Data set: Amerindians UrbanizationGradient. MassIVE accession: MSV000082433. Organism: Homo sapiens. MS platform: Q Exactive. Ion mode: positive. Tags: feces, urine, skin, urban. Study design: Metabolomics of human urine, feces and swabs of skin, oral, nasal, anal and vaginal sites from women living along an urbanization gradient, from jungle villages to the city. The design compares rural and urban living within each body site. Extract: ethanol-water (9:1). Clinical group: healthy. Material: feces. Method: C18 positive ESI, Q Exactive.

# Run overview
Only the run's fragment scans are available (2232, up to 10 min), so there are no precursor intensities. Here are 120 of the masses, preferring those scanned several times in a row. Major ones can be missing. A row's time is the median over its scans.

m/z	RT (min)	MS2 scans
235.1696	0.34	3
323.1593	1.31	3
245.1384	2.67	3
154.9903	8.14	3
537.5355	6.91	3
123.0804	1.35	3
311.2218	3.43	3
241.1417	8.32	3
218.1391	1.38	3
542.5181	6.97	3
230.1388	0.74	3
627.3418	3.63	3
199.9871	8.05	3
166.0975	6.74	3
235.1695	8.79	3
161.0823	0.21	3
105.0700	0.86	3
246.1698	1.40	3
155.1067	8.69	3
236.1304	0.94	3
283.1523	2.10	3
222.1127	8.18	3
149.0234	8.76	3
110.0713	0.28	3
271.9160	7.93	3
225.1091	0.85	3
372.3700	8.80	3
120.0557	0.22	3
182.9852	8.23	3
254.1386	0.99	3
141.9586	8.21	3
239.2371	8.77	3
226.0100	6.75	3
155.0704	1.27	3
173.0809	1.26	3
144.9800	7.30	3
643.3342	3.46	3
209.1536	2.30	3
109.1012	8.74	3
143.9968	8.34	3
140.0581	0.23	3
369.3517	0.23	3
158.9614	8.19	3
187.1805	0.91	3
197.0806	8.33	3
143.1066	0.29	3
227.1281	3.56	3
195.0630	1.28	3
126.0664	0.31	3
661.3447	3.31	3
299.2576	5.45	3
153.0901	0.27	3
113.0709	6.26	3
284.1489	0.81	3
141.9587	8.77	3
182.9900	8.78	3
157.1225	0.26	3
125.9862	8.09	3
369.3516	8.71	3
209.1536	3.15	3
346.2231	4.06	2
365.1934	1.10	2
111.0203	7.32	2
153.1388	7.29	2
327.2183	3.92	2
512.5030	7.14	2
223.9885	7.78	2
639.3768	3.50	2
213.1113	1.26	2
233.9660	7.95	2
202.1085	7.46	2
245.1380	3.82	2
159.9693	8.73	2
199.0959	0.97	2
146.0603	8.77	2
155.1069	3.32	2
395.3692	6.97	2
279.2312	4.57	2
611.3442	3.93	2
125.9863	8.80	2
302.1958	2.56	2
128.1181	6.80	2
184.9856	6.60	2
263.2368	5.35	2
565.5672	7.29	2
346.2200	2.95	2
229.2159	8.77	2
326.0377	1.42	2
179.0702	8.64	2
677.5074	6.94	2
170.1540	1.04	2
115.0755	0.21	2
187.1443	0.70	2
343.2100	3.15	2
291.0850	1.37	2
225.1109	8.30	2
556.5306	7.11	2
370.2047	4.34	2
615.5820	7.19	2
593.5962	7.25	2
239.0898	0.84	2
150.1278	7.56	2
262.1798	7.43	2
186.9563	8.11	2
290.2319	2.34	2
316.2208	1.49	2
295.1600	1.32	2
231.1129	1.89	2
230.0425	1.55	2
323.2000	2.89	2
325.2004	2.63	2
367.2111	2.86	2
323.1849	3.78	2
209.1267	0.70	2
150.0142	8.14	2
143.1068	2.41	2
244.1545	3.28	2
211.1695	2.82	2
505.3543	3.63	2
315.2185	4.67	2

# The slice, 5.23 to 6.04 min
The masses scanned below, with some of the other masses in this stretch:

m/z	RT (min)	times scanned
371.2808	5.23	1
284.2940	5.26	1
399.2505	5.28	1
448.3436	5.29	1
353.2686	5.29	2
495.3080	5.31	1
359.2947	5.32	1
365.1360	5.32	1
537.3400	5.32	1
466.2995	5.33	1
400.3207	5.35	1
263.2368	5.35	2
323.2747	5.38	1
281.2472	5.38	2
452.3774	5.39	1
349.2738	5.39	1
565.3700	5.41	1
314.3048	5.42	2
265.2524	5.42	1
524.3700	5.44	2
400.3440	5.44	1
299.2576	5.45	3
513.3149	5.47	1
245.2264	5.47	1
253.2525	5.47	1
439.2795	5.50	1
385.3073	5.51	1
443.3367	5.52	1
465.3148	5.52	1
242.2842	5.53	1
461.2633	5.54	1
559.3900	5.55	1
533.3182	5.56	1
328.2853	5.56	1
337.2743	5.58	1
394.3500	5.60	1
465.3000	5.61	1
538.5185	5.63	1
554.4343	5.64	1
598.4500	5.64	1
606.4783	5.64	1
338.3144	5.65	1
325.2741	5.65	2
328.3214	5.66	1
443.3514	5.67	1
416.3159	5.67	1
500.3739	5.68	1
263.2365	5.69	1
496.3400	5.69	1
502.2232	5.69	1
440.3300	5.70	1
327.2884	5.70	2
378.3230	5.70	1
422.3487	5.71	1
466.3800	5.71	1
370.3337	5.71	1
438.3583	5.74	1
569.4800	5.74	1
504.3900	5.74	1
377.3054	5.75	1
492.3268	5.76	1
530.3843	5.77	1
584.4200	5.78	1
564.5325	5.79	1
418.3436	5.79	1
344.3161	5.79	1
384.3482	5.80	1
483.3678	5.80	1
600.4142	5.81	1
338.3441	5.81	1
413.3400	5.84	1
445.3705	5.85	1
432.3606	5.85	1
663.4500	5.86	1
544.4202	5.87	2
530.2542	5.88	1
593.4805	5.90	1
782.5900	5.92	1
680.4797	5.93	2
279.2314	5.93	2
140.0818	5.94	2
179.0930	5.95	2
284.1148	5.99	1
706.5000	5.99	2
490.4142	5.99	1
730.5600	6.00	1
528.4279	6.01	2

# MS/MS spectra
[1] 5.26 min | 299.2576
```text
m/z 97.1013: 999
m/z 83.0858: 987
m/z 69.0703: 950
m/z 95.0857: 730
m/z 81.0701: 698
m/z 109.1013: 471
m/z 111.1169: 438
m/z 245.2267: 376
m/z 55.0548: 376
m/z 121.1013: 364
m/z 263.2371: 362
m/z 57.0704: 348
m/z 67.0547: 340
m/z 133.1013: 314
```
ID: Composition C18H35O3+; not identified further.
Peak formulas, by exact mass:
263.2371 C18H31O+ (2 H2O lost)
245.2267 C18H29+ (3 H2O lost)
133.1013 C10H13+
111.1169 C8H15+ (C10H20O3 lost)
109.1013 C8H13+ (C10H22O3 lost)
97.1013 C7H13+
95.0857 C7H11+
83.0858 C6H11+
81.0701 C6H9+
69.0703 C5H9+
67.0547 C5H7+
57.0704 C4H9+
55.0548 C4H7+

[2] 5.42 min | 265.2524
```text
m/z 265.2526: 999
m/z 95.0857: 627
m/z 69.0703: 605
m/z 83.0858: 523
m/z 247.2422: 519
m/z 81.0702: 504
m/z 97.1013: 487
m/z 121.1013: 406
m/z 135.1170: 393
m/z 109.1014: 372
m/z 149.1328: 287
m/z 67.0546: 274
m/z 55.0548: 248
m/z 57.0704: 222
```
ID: Composition C18H33O+; not identified further. Likely class: Fatty Acyls.
Peak formulas, by exact mass:
265.2526 C18H33O+ precursor
247.2422 C18H31+ (H2O lost)
149.1328 C11H17+ (C7H16O lost)
135.1170 C10H15+ (C8H18O lost)
109.1014 C8H13+ (C10H20O lost)
97.1013 C7H13+ (C11H20O lost)
95.0857 C7H11+ (C11H22O lost)
83.0858 C6H11+ (C12H22O lost)
81.0702 C6H9+ (C12H24O lost)
69.0703 C5H9+ (C13H24O lost)
67.0546 C5H7+ (C13H26O lost)
57.0704 C4H9+
55.0548 C4H7+

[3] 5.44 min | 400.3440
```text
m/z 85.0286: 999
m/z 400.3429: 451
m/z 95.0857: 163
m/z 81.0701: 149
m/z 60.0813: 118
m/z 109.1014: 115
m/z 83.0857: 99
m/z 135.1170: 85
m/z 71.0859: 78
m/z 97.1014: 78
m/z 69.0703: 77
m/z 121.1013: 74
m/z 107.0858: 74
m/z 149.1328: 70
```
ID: Fragments are those of a acylcarnitine. Mass fits CAR 16:0, C23H45NO4, as [M+H]+.
Peak formulas, by exact mass:
400.3429 C23H46NO4+ precursor
149.1328 C11H17+
135.1170 C10H15+
109.1014 C8H13+
107.0858 C8H11+
97.1014 C7H13+
95.0857 C7H11+
85.0286 C4H5O2+
83.0857 C6H11+
81.0701 C6H9+
71.0859 C5H11+
69.0703 C5H9+
60.0813 C3H10N+

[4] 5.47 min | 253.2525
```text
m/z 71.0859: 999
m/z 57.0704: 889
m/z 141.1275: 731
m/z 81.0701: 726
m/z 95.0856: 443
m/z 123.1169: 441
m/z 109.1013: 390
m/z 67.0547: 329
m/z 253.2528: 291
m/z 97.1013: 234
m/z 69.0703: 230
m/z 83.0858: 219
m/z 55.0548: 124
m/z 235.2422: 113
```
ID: Composition C17H33O+; not identified further. Likely class: Fatty Acyls.
Peak formulas, by exact mass:
253.2528 C17H33O+ precursor
235.2422 C17H31+ (H2O lost)
141.1275 C9H17O+ (C8H16 lost)
123.1169 C9H15+ (C8H18O lost)
109.1013 C8H13+ (C9H20O lost)
97.1013 C7H13+ (C10H20O lost)
95.0856 C7H11+ (C10H22O lost)
83.0858 C6H11+ (C11H22O lost)
81.0701 C6H9+ (C11H24O lost)
71.0859 C5H11+ (C12H22O lost)
69.0703 C5H9+ (C12H24O lost)
67.0547 C5H7+ (C12H26O lost)
57.0704 C4H9+ (C13H24O lost)
55.0548 C4H7+ (C13H26O lost)

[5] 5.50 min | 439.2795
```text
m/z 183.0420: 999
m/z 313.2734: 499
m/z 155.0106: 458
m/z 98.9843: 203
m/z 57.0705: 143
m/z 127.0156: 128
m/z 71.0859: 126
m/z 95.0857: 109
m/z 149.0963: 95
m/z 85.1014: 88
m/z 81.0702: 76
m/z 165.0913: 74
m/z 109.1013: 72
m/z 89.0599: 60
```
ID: [M+H]+ of C21H43O7P; a weak lead is CCCCCCCCCCCCCCCC(=O)OCC(O)COP(=O)(O)OCC or something close to it. Likely class: Glycerophospholipids.
Peak formulas, by exact mass:
313.2734 C19H37O3+ (C2H7O4P lost)
183.0420 C5H12O5P+
165.0913 C10H13O2+
155.0106 C3H8O5P+
149.0963 C10H13O+
127.0156 C2H8O4P+
109.1013 C8H13+
98.9843 H4O4P+
95.0857 C7H11+
89.0599 C4H9O2+
85.1014 C6H13+
81.0702 C6H9+
71.0859 C5H11+
57.0705 C4H9+

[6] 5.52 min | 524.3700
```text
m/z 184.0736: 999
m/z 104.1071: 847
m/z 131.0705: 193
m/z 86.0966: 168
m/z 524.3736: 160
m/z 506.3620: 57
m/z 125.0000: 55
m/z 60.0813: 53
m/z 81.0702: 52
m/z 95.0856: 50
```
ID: Level 3: LPC 18:0 | C26H54NO7P | [M+H]+.
Peak formulas, by exact mass:
524.3736 C26H55NO7P+ precursor
506.3620 C26H53NO6P+ (H2O lost)
184.0736 C5H15NO4P+
131.0705 C6H11O3+
125.0000 C2H6O4P+
104.1071 C5H14NO+
95.0856 C7H11+
86.0966 C5H12N+
81.0702 C6H9+
60.0813 C3H10N+

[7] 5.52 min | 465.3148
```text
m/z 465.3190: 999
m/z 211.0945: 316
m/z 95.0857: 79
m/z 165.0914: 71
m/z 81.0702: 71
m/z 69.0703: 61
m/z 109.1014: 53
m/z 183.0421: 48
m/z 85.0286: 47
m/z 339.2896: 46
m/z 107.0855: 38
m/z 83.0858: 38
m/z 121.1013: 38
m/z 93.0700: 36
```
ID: By mass alone: 109.1014 C8H13+, 107.0855 C8H11+, 95.0857 C7H11+, 93.0700 C7H9+, 85.0286 C4H5O2+, 83.0858 C6H11+, 81.0702 C6H9+, 69.0703 C5H9+.

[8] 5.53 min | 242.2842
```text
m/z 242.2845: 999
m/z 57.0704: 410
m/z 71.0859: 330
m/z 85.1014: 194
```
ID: Composition C16H36N+; not identified further. Likely class: Organonitrogen compounds.
Peak formulas, by exact mass:
242.2845 C16H36N+ precursor
85.1014 C6H13+ (C10H23N lost)
71.0859 C5H11+ (C11H25N lost)
57.0704 C4H9+ (C12H27N lost)

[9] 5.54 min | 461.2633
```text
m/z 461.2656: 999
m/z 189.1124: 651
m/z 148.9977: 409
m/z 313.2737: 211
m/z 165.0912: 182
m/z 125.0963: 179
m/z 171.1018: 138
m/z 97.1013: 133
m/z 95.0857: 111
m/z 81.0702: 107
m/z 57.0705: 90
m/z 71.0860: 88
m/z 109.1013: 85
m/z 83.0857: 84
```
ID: Appears at about the same time as scan 5, and the two masses fit one molecule, C21H43O7P, as [M+H]+ there and [M+Na]+ here. From this scan alone: By mass alone: 109.1013 C8H13+, 97.1013 C7H13+, 95.0857 C7H11+, 83.0857 C6H11+, 81.0702 C6H9+, 71.0860 C5H11+, 57.0705 C4H9+. Tentative formulas, best first: C25H37N2O6+, score 0.47; C21H43NaO7P+, score 0.40.

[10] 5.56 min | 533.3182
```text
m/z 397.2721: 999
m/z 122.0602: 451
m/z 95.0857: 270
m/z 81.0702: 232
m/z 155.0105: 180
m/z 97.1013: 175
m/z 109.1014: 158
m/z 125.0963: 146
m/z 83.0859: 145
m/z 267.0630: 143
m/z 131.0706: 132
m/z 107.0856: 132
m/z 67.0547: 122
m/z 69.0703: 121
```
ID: By mass alone: 109.1014 C8H13+, 107.0856 C8H11+, 97.1013 C7H13+, 95.0857 C7H11+, 83.0859 C6H11+, 81.0702 C6H9+, 69.0703 C5H9+, 67.0547 C5H7+.

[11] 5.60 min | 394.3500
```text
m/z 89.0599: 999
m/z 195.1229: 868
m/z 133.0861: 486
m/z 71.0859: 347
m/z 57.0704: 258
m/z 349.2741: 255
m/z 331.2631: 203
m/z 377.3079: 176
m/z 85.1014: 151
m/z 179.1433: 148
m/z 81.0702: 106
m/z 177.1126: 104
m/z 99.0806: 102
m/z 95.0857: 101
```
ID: Ion C21H48NO5+, likely [M+NH4]+ of C21H44O5; structure open. Likely class: Organooxygen compounds.
Peak formulas, by exact mass:
195.1229 C8H19O5+ (C13H29N lost)
179.1433 C12H19O+
99.0806 C6H11O+
95.0857 C7H11+
85.1014 C6H13+
81.0702 C6H9+
71.0859 C5H11+
57.0704 C4H9+

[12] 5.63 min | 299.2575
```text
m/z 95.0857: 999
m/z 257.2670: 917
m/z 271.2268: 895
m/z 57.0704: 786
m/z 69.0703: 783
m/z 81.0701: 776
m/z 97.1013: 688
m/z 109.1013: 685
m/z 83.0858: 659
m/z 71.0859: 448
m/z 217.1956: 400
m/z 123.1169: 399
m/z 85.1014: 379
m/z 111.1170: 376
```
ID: Composition C18H35O3+; not identified further.
Peak formulas, by exact mass:
271.2268 C16H31O3+ (C2H4 lost)
217.1956 C16H25+
123.1169 C9H15+ (C9H20O3 lost)
111.1170 C8H15+ (C10H20O3 lost)
109.1013 C8H13+ (C10H22O3 lost)
97.1013 C7H13+
95.0857 C7H11+
85.1014 C6H13+
83.0858 C6H11+
81.0701 C6H9+
71.0859 C5H11+
69.0703 C5H9+
57.0704 C4H9+

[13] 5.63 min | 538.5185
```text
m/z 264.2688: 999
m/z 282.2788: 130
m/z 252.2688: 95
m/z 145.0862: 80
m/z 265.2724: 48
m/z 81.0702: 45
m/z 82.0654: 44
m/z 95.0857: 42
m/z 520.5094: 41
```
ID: The fragments point to ceramide: Cer 18:1;O2/16:0, C34H67NO3, [M+H]+.
Peak formulas, by exact mass:
520.5094 C34H66NO2+ (H2O lost)
282.2788 C18H36NO+
264.2688 C18H34N+
252.2688 C17H34N+
145.0862 C7H13O3+
95.0857 C7H11+
82.0654 C5H8N+
81.0702 C6H9+

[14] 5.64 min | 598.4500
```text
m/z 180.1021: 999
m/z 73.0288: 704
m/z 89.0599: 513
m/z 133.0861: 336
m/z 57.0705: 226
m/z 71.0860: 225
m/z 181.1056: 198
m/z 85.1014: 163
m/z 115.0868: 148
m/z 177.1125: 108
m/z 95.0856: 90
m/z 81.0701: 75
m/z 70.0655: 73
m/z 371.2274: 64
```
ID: Composition C30H64NO10+; not identified further. Likely class: Carboxylic acids and derivatives.
Peak formulas, by exact mass:
371.2274 C16H35O9+
180.1021 C10H14NO2+
177.1125 C8H17O4+
133.0861 C6H13O3+
95.0856 C7H11+
89.0599 C4H9O2+
85.1014 C6H13+
81.0701 C6H9+
73.0288 C3H5O2+
71.0860 C5H11+
57.0705 C4H9+

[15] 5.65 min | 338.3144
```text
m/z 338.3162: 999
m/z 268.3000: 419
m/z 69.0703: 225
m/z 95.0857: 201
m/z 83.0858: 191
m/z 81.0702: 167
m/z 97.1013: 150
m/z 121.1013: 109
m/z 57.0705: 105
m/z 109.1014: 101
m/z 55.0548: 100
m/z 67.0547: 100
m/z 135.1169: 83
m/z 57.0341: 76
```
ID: By mass alone: 135.1169 C10H15+, 109.1014 C8H13+, 97.1013 C7H13+, 95.0857 C7H11+, 83.0858 C6H11+, 81.0702 C6H9+, 69.0703 C5H9+, 67.0547 C5H7+, 57.0705 C4H9+, 57.0341 C3H5O+, 55.0548 C4H7+.

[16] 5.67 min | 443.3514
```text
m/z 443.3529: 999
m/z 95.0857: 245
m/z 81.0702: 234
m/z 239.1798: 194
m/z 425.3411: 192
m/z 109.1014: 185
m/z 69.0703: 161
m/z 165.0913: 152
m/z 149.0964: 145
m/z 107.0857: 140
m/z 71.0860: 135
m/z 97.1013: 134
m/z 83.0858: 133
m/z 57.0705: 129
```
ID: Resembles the [M+H-H2O]+ spectrum of cholestan-6-oxo-3,5-diol (LMST01010126) (CC(C)CCCC(C)C1CCC2C3CC(=O)C4(O)CC(O)CCC4(C)C3CCC12C, m/z 401.3414); the precursor differs by +C2H2O. Ion formula C29H47O3+. Treat the relationship as a lead only.
Peak formulas, by exact mass:
443.3529 C29H47O3+ precursor
425.3411 C29H45O2+ (H2O lost)
149.0964 C10H13O+
109.1014 C8H13+
107.0857 C8H11+
97.1013 C7H13+
95.0857 C7H11+
83.0858 C6H11+
81.0702 C6H9+
71.0860 C5H11+
69.0703 C5H9+
57.0705 C4H9+

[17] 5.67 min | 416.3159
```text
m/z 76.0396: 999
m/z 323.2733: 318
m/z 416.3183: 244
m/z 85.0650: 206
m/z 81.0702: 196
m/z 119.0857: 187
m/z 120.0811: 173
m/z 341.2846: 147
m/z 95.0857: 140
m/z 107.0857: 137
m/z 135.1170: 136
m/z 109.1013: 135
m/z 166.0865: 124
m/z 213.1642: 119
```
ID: Composition C26H42NO3+; not identified further. Likely class: Steroids and steroid derivatives.
Peak formulas, by exact mass:
416.3183 C26H42NO3+ precursor
341.2846 C24H37O+ (C2H5NO2 lost)
323.2733 C24H35+ (C2H7NO3 lost)
213.1642 C16H21+
166.0865 C9H12NO2+
135.1170 C10H15+
120.0811 C8H10N+
119.0857 C9H11+
109.1013 C8H13+
107.0857 C8H11+
95.0857 C7H11+
85.0650 C5H9O+
81.0702 C6H9+
76.0396 C2H6NO2+

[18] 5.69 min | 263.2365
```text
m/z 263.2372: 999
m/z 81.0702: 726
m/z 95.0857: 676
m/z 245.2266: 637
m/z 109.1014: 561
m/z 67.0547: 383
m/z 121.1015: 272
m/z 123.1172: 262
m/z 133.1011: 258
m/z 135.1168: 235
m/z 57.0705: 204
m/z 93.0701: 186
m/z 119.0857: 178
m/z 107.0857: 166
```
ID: Composition C18H31O+; not identified further. Likely class: Fatty Acyls.
Peak formulas, by exact mass:
263.2372 C18H31O+ precursor
245.2266 C18H29+ (H2O lost)
135.1168 C10H15+ (C8H16O lost)
133.1011 C10H13+ (C8H18O lost)
123.1172 C9H15+ (C9H16O lost)
119.0857 C9H11+ (C9H20O lost)
109.1014 C8H13+ (C10H18O lost)
107.0857 C8H11+ (C10H20O lost)
95.0857 C7H11+ (C11H20O lost)
93.0701 C7H9+ (C11H22O lost)
81.0702 C6H9+ (C12H22O lost)
67.0547 C5H7+ (C13H24O lost)
57.0705 C4H9+

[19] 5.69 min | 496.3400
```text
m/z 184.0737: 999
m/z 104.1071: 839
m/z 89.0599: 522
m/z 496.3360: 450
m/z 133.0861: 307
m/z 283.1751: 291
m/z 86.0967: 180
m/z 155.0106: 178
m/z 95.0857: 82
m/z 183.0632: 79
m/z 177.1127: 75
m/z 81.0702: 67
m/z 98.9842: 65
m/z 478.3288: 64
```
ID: Lipid: LPC 16:0 (C24H50NO7P, [M+H]+). Branching and the place of the chain on the backbone are not determined.
Peak formulas, by exact mass:
496.3360 C24H51NO7P+ precursor
478.3288 C24H49NO6P+ (H2O lost)
184.0737 C5H15NO4P+
155.0106 C3H8O5P+
104.1071 C5H14NO+
98.9842 H4O4P+
95.0857 C7H11+
86.0967 C5H12N+
81.0702 C6H9+

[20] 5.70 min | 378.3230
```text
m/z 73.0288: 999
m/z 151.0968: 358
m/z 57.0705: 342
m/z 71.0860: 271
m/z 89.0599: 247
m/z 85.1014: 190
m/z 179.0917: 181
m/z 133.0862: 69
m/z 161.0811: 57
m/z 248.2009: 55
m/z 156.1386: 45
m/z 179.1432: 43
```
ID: Ion C20H44NO5+, likely [M+NH4]+ of C20H40O5; structure open.
Possible structures for C20H40O5 [M+NH4]+ (probability):
CCCCCCCCCCCCCOCCOCCOCCOC=O (in silico) (0.17)
something else (0.83)
Peak formulas, by exact mass:
179.1432 C12H19O+
179.0917 C7H15O5+ (C13H29N lost)
161.0811 C7H13O4+
156.1386 C9H18NO+
151.0968 C6H15O4+
85.1014 C6H13+
73.0288 C3H5O2+
71.0860 C5H11+
57.0705 C4H9+

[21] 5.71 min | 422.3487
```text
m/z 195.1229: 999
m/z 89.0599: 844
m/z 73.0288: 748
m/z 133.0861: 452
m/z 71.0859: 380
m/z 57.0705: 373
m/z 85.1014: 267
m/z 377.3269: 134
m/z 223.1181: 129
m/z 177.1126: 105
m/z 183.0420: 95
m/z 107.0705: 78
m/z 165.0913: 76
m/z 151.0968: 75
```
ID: Ion C22H48NO6+, likely [M+NH4]+ of C22H44O6; structure open. Likely class: Carboxylic acids and derivatives.
Possible structures for C22H44O6 [M+NH4]+ (probability):
CCCCCCCCCCCCCOCCOCCOCCOCCOC=O (in silico) (0.20)
something else (0.80)
Peak formulas, by exact mass:
377.3269 C21H45O5+ (CH3NO lost)
223.1181 C9H19O6+ (C13H29N lost)
195.1229 C8H19O5+
165.0913 C10H13O2+
151.0968 C6H15O4+
107.0705 C4H11O3+
85.1014 C6H13+
73.0288 C3H5O2+
71.0859 C5H11+
57.0705 C4H9+

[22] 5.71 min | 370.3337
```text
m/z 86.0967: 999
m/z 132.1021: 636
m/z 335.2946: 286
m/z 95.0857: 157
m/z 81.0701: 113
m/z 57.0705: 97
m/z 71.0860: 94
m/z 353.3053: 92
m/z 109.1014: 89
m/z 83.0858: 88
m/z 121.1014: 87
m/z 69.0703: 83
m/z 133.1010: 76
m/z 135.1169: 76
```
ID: Best ion formula, uncertain: C22H44NO3+.
Peak formulas, by exact mass:
353.3053 C22H41O3+ (NH3 lost)
335.2946 C22H39O2+ (H2O + NH3 lost)
135.1169 C10H15+
133.1010 C10H13+
132.1021 C6H14NO2+
109.1014 C8H13+
95.0857 C7H11+
86.0967 C5H12N+
83.0858 C6H11+
81.0701 C6H9+
71.0860 C5H11+
69.0703 C5H9+
57.0705 C4H9+

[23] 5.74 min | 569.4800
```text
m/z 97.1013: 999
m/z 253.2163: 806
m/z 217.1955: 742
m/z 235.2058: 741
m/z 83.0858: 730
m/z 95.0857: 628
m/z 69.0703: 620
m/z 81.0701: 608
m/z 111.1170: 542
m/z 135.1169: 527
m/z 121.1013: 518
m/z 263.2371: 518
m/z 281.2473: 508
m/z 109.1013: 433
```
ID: By mass alone: 135.1169 C10H15+, 111.1170 C8H15+, 109.1013 C8H13+, 97.1013 C7H13+, 95.0857 C7H11+, 83.0858 C6H11+, 81.0701 C6H9+, 69.0703 C5H9+. Tentative formulas, best first: C34H65O6+, score 0.42.

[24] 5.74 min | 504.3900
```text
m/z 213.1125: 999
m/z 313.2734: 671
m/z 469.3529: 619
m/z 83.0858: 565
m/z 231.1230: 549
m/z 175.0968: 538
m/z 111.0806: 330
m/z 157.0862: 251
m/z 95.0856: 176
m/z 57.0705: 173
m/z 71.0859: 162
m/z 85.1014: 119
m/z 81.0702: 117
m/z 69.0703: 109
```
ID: Ion C27H54NO7+, likely [M+NH4]+ of C27H50O7; structure open. Likely class: Glycerolipids.
Peak formulas, by exact mass:
469.3529 C27H49O6+ (H2O + NH3 lost)
313.2734 C19H37O3+ (C8H17NO4 lost)
231.1230 C11H19O5+
213.1125 C11H17O4+
175.0968 C8H15O4+
157.0862 C8H13O3+
111.0806 C7H11O+
95.0856 C7H11+
85.1014 C6H13+
83.0858 C6H11+
81.0702 C6H9+
71.0859 C5H11+
69.0703 C5H9+
57.0705 C4H9+

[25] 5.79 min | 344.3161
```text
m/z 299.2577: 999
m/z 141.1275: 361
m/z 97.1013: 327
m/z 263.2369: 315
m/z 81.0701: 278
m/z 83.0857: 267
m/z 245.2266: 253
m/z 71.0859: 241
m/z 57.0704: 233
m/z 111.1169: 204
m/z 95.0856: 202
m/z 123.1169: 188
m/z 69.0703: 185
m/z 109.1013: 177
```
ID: Composition C20H42NO3+; not identified further.
Peak formulas, by exact mass:
299.2577 C18H35O3+ (C2H7N lost)
263.2369 C18H31O+
245.2266 C18H29+
141.1275 C9H17O+
123.1169 C9H15+
111.1169 C8H15+
109.1013 C8H13+
97.1013 C7H13+
95.0856 C7H11+
83.0857 C6H11+
81.0701 C6H9+
71.0859 C5H11+
69.0703 C5H9+
57.0704 C4H9+

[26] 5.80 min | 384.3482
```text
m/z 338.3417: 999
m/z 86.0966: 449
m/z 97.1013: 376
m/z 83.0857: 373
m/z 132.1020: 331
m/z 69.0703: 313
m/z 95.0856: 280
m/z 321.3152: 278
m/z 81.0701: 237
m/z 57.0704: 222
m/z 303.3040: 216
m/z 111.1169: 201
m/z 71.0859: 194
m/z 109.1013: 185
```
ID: Ion C23H46NO3+, likely [M+H]+ of C23H45NO3; structure open. Likely class: Carboxylic acids and derivatives.
Possible structures for C23H45NO3 [M+H]+ (probability):
2-(heptadecanoylamino)-4-methylpentanoic acid, CCCCCCCCCCCCCCCCC(=O)NC(CC(C)C)C(=O)O (in silico) (0.06)
N-Stearoyl valine, CCCCCCCCCCCCCCCCCC(=O)NC(C(=O)O)C(C)C (0.05)
23-amino-23-oxotricosanoic acid, NC(=O)CCCCCCCCCCCCCCCCCCCCCC(=O)O (0.03)
something else (0.86)
Peak formulas, by exact mass:
338.3417 C22H44NO+ (CH2O2 lost)
321.3152 C22H41O+ (CH5NO2 lost)
303.3040 C22H39+
132.1020 C6H14NO2+
111.1169 C8H15+
109.1013 C8H13+
97.1013 C7H13+
95.0856 C7H11+
86.0966 C5H12N+
83.0857 C6H11+
81.0701 C6H9+
71.0859 C5H11+
69.0703 C5H9+
57.0704 C4H9+

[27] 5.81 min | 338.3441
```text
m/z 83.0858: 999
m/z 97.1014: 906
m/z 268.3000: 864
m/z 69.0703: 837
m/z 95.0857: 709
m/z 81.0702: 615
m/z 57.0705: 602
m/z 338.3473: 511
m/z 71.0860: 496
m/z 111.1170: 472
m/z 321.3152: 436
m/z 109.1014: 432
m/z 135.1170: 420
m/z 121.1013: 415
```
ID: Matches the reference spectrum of FA 22:1 amide: C22H43NO, ion [M+H]+. The chain is known only by its carbons and double bonds. (fatty acid amide).
Peak formulas, by exact mass:
321.3152 C22H41O+ (NH3 lost)
135.1170 C10H15+
111.1170 C8H15+
109.1014 C8H13+
97.1014 C7H13+
95.0857 C7H11+
83.0858 C6H11+
81.0702 C6H9+
71.0860 C5H11+
69.0703 C5H9+
57.0705 C4H9+

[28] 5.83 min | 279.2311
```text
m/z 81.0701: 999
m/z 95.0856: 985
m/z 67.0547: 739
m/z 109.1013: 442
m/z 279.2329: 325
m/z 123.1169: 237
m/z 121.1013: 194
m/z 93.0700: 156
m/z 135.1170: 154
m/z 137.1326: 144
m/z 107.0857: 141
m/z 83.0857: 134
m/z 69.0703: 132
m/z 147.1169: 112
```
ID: Composition C18H31O2+; not identified further. Likely class: Fatty Acyls.
Peak formulas, by exact mass:
279.2329 C18H31O2+ precursor
147.1169 C11H15+ (C7H16O2 lost)
137.1326 C10H17+ (C8H14O2 lost)
135.1170 C10H15+ (C8H16O2 lost)
123.1169 C9H15+ (C9H16O2 lost)
109.1013 C8H13+ (C10H18O2 lost)
107.0857 C8H11+ (C10H20O2 lost)
95.0856 C7H11+ (C11H20O2 lost)
93.0700 C7H9+ (C11H22O2 lost)
83.0857 C6H11+ (C12H20O2 lost)
81.0701 C6H9+ (C12H22O2 lost)
69.0703 C5H9+
67.0547 C5H7+

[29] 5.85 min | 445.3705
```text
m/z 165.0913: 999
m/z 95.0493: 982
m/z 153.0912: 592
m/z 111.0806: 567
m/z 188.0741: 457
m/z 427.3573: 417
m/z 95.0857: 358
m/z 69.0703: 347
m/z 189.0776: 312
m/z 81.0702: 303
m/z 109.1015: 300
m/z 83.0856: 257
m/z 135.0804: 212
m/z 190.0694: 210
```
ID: Composition C29H49O3+; not identified further.
Peak formulas, by exact mass:
427.3573 C29H47O2+ (H2O lost)
165.0913 C10H13O2+
153.0912 C9H13O2+
135.0804 C9H11O+
111.0806 C7H11O+
109.1015 C8H13+
95.0857 C7H11+
95.0493 C6H7O+
83.0856 C6H11+
81.0702 C6H9+
69.0703 C5H9+

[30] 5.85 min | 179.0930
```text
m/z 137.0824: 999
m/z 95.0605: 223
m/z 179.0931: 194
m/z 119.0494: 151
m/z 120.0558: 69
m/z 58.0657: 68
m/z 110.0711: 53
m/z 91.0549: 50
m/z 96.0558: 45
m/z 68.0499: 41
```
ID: Composition C8H11N4O+; not identified further.
Peak formulas, by exact mass:
179.0931 C8H11N4O+ precursor
137.0824 C6H9N4+ (C2H2O lost)
120.0558 C6H6N3+ (C2H5NO lost)
110.0711 C5H8N3+ (C3H3NO lost)
96.0558 C4H6N3+ (C4H5NO lost)
95.0605 C5H7N2+ (C3H4N2O lost)
68.0499 C4H6N+ (C4H5N3O lost)
58.0657 C3H8N+ (C5H3N3O lost)

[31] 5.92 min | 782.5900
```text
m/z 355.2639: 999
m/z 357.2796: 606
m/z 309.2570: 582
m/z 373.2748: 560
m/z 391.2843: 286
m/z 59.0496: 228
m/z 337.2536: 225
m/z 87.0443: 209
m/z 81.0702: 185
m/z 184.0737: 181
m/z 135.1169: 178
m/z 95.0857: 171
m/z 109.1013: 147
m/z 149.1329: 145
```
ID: Ion C48H80NO7+, likely [M+NH4]+ of C48H76O7; structure open.
Possible structures for C48H76O7 [M+NH4]+ (probability):
CC(CCC(=O)OC1CCC2(C)C(CCC3C2CC(O)C2(C)C(C(C)CCC(=O)O)CCC32)C1)C1CCC2C3CCC4CC(O)CCC4(C)C3CC(=O)C12C (0.35)
CC(CCC(=O)OC1CCC2(C)C(C1)CC(O)C1C2CCC2(C)C(C(C)CCC(=O)O)CCC12)C1CCC2C3C(=O)CC4CC(O)CCC4(C)C3CCC12C (0.06)
something else (0.59)
Peak formulas, by exact mass:
391.2843 C24H39O4+
373.2748 C24H37O3+
357.2796 C24H37O2+
355.2639 C24H35O2+
337.2536 C24H33O+
309.2570 C23H33+
149.1329 C11H17+
135.1169 C10H15+
109.1013 C8H13+
95.0857 C7H11+
87.0443 C4H7O2+
81.0702 C6H9+
59.0496 C3H7O+

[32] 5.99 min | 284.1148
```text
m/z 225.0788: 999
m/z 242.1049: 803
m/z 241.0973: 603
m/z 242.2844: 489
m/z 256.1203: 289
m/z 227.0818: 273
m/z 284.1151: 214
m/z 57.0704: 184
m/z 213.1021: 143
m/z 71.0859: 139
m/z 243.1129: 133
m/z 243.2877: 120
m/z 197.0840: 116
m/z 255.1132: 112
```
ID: Neutral losses: CO to 256.1203, C2H2O to 242.1049. By mass alone: 71.0859 C5H11+, 57.0704 C4H9+.

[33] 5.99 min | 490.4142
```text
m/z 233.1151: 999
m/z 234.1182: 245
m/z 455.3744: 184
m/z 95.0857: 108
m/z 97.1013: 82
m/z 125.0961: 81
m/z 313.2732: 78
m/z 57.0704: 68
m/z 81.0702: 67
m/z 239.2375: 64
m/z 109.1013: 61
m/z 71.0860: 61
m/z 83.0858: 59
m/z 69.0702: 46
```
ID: By mass alone: 109.1013 C8H13+, 97.1013 C7H13+, 95.0857 C7H11+, 83.0858 C6H11+, 81.0702 C6H9+, 71.0860 C5H11+, 57.0704 C4H9+.

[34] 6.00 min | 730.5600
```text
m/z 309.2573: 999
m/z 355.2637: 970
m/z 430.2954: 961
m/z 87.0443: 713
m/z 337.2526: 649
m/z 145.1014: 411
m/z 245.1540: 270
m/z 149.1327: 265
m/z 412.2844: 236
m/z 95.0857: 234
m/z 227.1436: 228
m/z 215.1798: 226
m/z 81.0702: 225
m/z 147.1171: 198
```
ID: By mass alone: 149.1327 C11H17+, 147.1171 C11H15+, 145.1014 C11H13+, 95.0857 C7H11+, 87.0443 C4H7O2+, 81.0702 C6H9+. Tentative formulas, best first: C44H76NO7+, score 0.30.

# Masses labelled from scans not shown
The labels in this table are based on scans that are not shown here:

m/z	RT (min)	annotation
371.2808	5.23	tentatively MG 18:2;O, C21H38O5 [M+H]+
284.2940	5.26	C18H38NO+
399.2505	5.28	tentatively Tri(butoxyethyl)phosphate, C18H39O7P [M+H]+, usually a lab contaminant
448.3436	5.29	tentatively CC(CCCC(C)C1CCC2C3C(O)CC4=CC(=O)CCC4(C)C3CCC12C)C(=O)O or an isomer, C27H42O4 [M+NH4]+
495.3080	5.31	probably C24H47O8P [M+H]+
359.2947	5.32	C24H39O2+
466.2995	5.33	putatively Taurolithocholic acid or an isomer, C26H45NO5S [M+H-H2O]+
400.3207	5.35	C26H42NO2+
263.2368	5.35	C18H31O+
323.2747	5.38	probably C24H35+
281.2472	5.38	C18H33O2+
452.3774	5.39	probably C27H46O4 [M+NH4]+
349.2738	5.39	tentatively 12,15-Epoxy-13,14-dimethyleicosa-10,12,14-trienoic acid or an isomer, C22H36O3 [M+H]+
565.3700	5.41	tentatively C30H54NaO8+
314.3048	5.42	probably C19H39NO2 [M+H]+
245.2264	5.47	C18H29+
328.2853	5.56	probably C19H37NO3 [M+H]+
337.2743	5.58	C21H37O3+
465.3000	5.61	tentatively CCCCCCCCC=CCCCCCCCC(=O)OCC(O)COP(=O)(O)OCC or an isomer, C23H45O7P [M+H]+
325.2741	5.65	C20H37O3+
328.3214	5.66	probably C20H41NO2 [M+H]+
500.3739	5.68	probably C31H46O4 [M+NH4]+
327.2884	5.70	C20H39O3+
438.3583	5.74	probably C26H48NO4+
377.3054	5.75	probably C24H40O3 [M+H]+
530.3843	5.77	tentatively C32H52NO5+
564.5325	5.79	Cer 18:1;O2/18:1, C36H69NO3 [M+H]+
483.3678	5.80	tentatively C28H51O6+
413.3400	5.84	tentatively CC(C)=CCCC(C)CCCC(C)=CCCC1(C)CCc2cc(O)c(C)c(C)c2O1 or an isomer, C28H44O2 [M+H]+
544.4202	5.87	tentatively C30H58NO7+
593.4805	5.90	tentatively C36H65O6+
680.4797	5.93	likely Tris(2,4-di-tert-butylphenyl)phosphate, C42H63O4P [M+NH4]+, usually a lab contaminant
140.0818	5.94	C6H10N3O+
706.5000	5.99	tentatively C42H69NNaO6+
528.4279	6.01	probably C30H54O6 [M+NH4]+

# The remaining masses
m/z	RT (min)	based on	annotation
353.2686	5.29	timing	probably [M+H-H2O]+ of the molecule that gives 371.2808 (tentatively MG 18:2;O)
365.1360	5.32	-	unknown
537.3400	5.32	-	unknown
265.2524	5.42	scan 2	C18H33O+
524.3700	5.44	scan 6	LPC 18:0, C26H54NO7P [M+H]+
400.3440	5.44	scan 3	CAR 16:0, C23H45NO4 [M+H]+
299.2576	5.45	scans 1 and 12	C18H35O3+
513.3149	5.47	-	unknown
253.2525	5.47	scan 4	C17H33O+
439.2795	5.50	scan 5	tentatively CCCCCCCCCCCCCCCC(=O)OCC(O)COP(=O)(O)OCC or an isomer, C21H43O7P [M+H]+
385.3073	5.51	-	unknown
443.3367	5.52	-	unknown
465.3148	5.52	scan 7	unknown
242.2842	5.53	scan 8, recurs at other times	C16H36N+ (perhaps background, or a peak's tail)
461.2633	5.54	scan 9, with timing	probably [M+Na]+ of the molecule that gives 439.2795 (tentatively CCCCCCCCCCCCCCCC(=O)OCC(O)COP(=O)(O)OCC or an isomer)
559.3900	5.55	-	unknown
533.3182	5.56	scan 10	unknown
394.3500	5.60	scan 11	probably C21H44O5 [M+NH4]+
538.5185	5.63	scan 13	Cer 18:1;O2/16:0, C34H67NO3 [M+H]+
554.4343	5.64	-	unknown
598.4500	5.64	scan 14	C30H64NO10+
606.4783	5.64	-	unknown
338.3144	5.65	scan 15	unknown
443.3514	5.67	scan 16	C29H47O3+
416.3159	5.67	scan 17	C26H42NO3+
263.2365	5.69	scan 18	C18H31O+
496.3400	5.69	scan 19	LPC 16:0, C24H50NO7P [M+H]+
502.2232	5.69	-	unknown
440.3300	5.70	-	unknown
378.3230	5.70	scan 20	probably C20H40O5 [M+NH4]+
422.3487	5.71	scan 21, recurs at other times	probably C22H44O6 [M+NH4]+ (perhaps background, or a peak's tail)
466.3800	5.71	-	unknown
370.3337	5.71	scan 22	tentatively C22H44NO3+
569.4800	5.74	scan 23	unknown
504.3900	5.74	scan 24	probably C27H50O7 [M+NH4]+
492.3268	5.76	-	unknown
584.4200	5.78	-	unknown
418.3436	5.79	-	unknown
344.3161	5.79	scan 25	C20H42NO3+
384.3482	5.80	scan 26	probably C23H45NO3 [M+H]+
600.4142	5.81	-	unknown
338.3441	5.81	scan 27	putatively FA 22:1 amide, C22H43NO [M+H]+, usually a lab contaminant
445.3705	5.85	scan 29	C29H49O3+
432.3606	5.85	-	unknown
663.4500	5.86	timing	probably [M+H]+ of the molecule that gives 680.4797 (likely Tris(2,4-di-tert-butylphenyl)phosphate), usually a lab contaminant
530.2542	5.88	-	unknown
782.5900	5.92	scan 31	probably C48H76O7 [M+NH4]+
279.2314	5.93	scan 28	C18H31O2+
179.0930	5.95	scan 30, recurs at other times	C8H11N4O+ (perhaps background, or a peak's tail)
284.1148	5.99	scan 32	unknown
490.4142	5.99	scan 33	unknown
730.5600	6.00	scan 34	unknown

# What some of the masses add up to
- At 5.23 min, 2 masses probably come from one molecule, tentatively MG 18:2;O (C21H38O5): 371.2808 [M+H]+ and 353.2686 [M+H-H2O]+.
- At 5.50 min, 2 masses probably come from one molecule, tentatively CCCCCCCCCCCCCCCC(=O)OCC(O)COP(=O)(O)OCC or an isomer (C21H43O7P): 439.2795 [M+H]+ and 461.2633 [M+Na]+.
- At 5.93 min, 2 masses probably come from one molecule, likely Tris(2,4-di-tert-butylphenyl)phosphate (C42H63O4P), usually a lab contaminant: 680.4797 [M+NH4]+ and 663.4500 [M+H]+.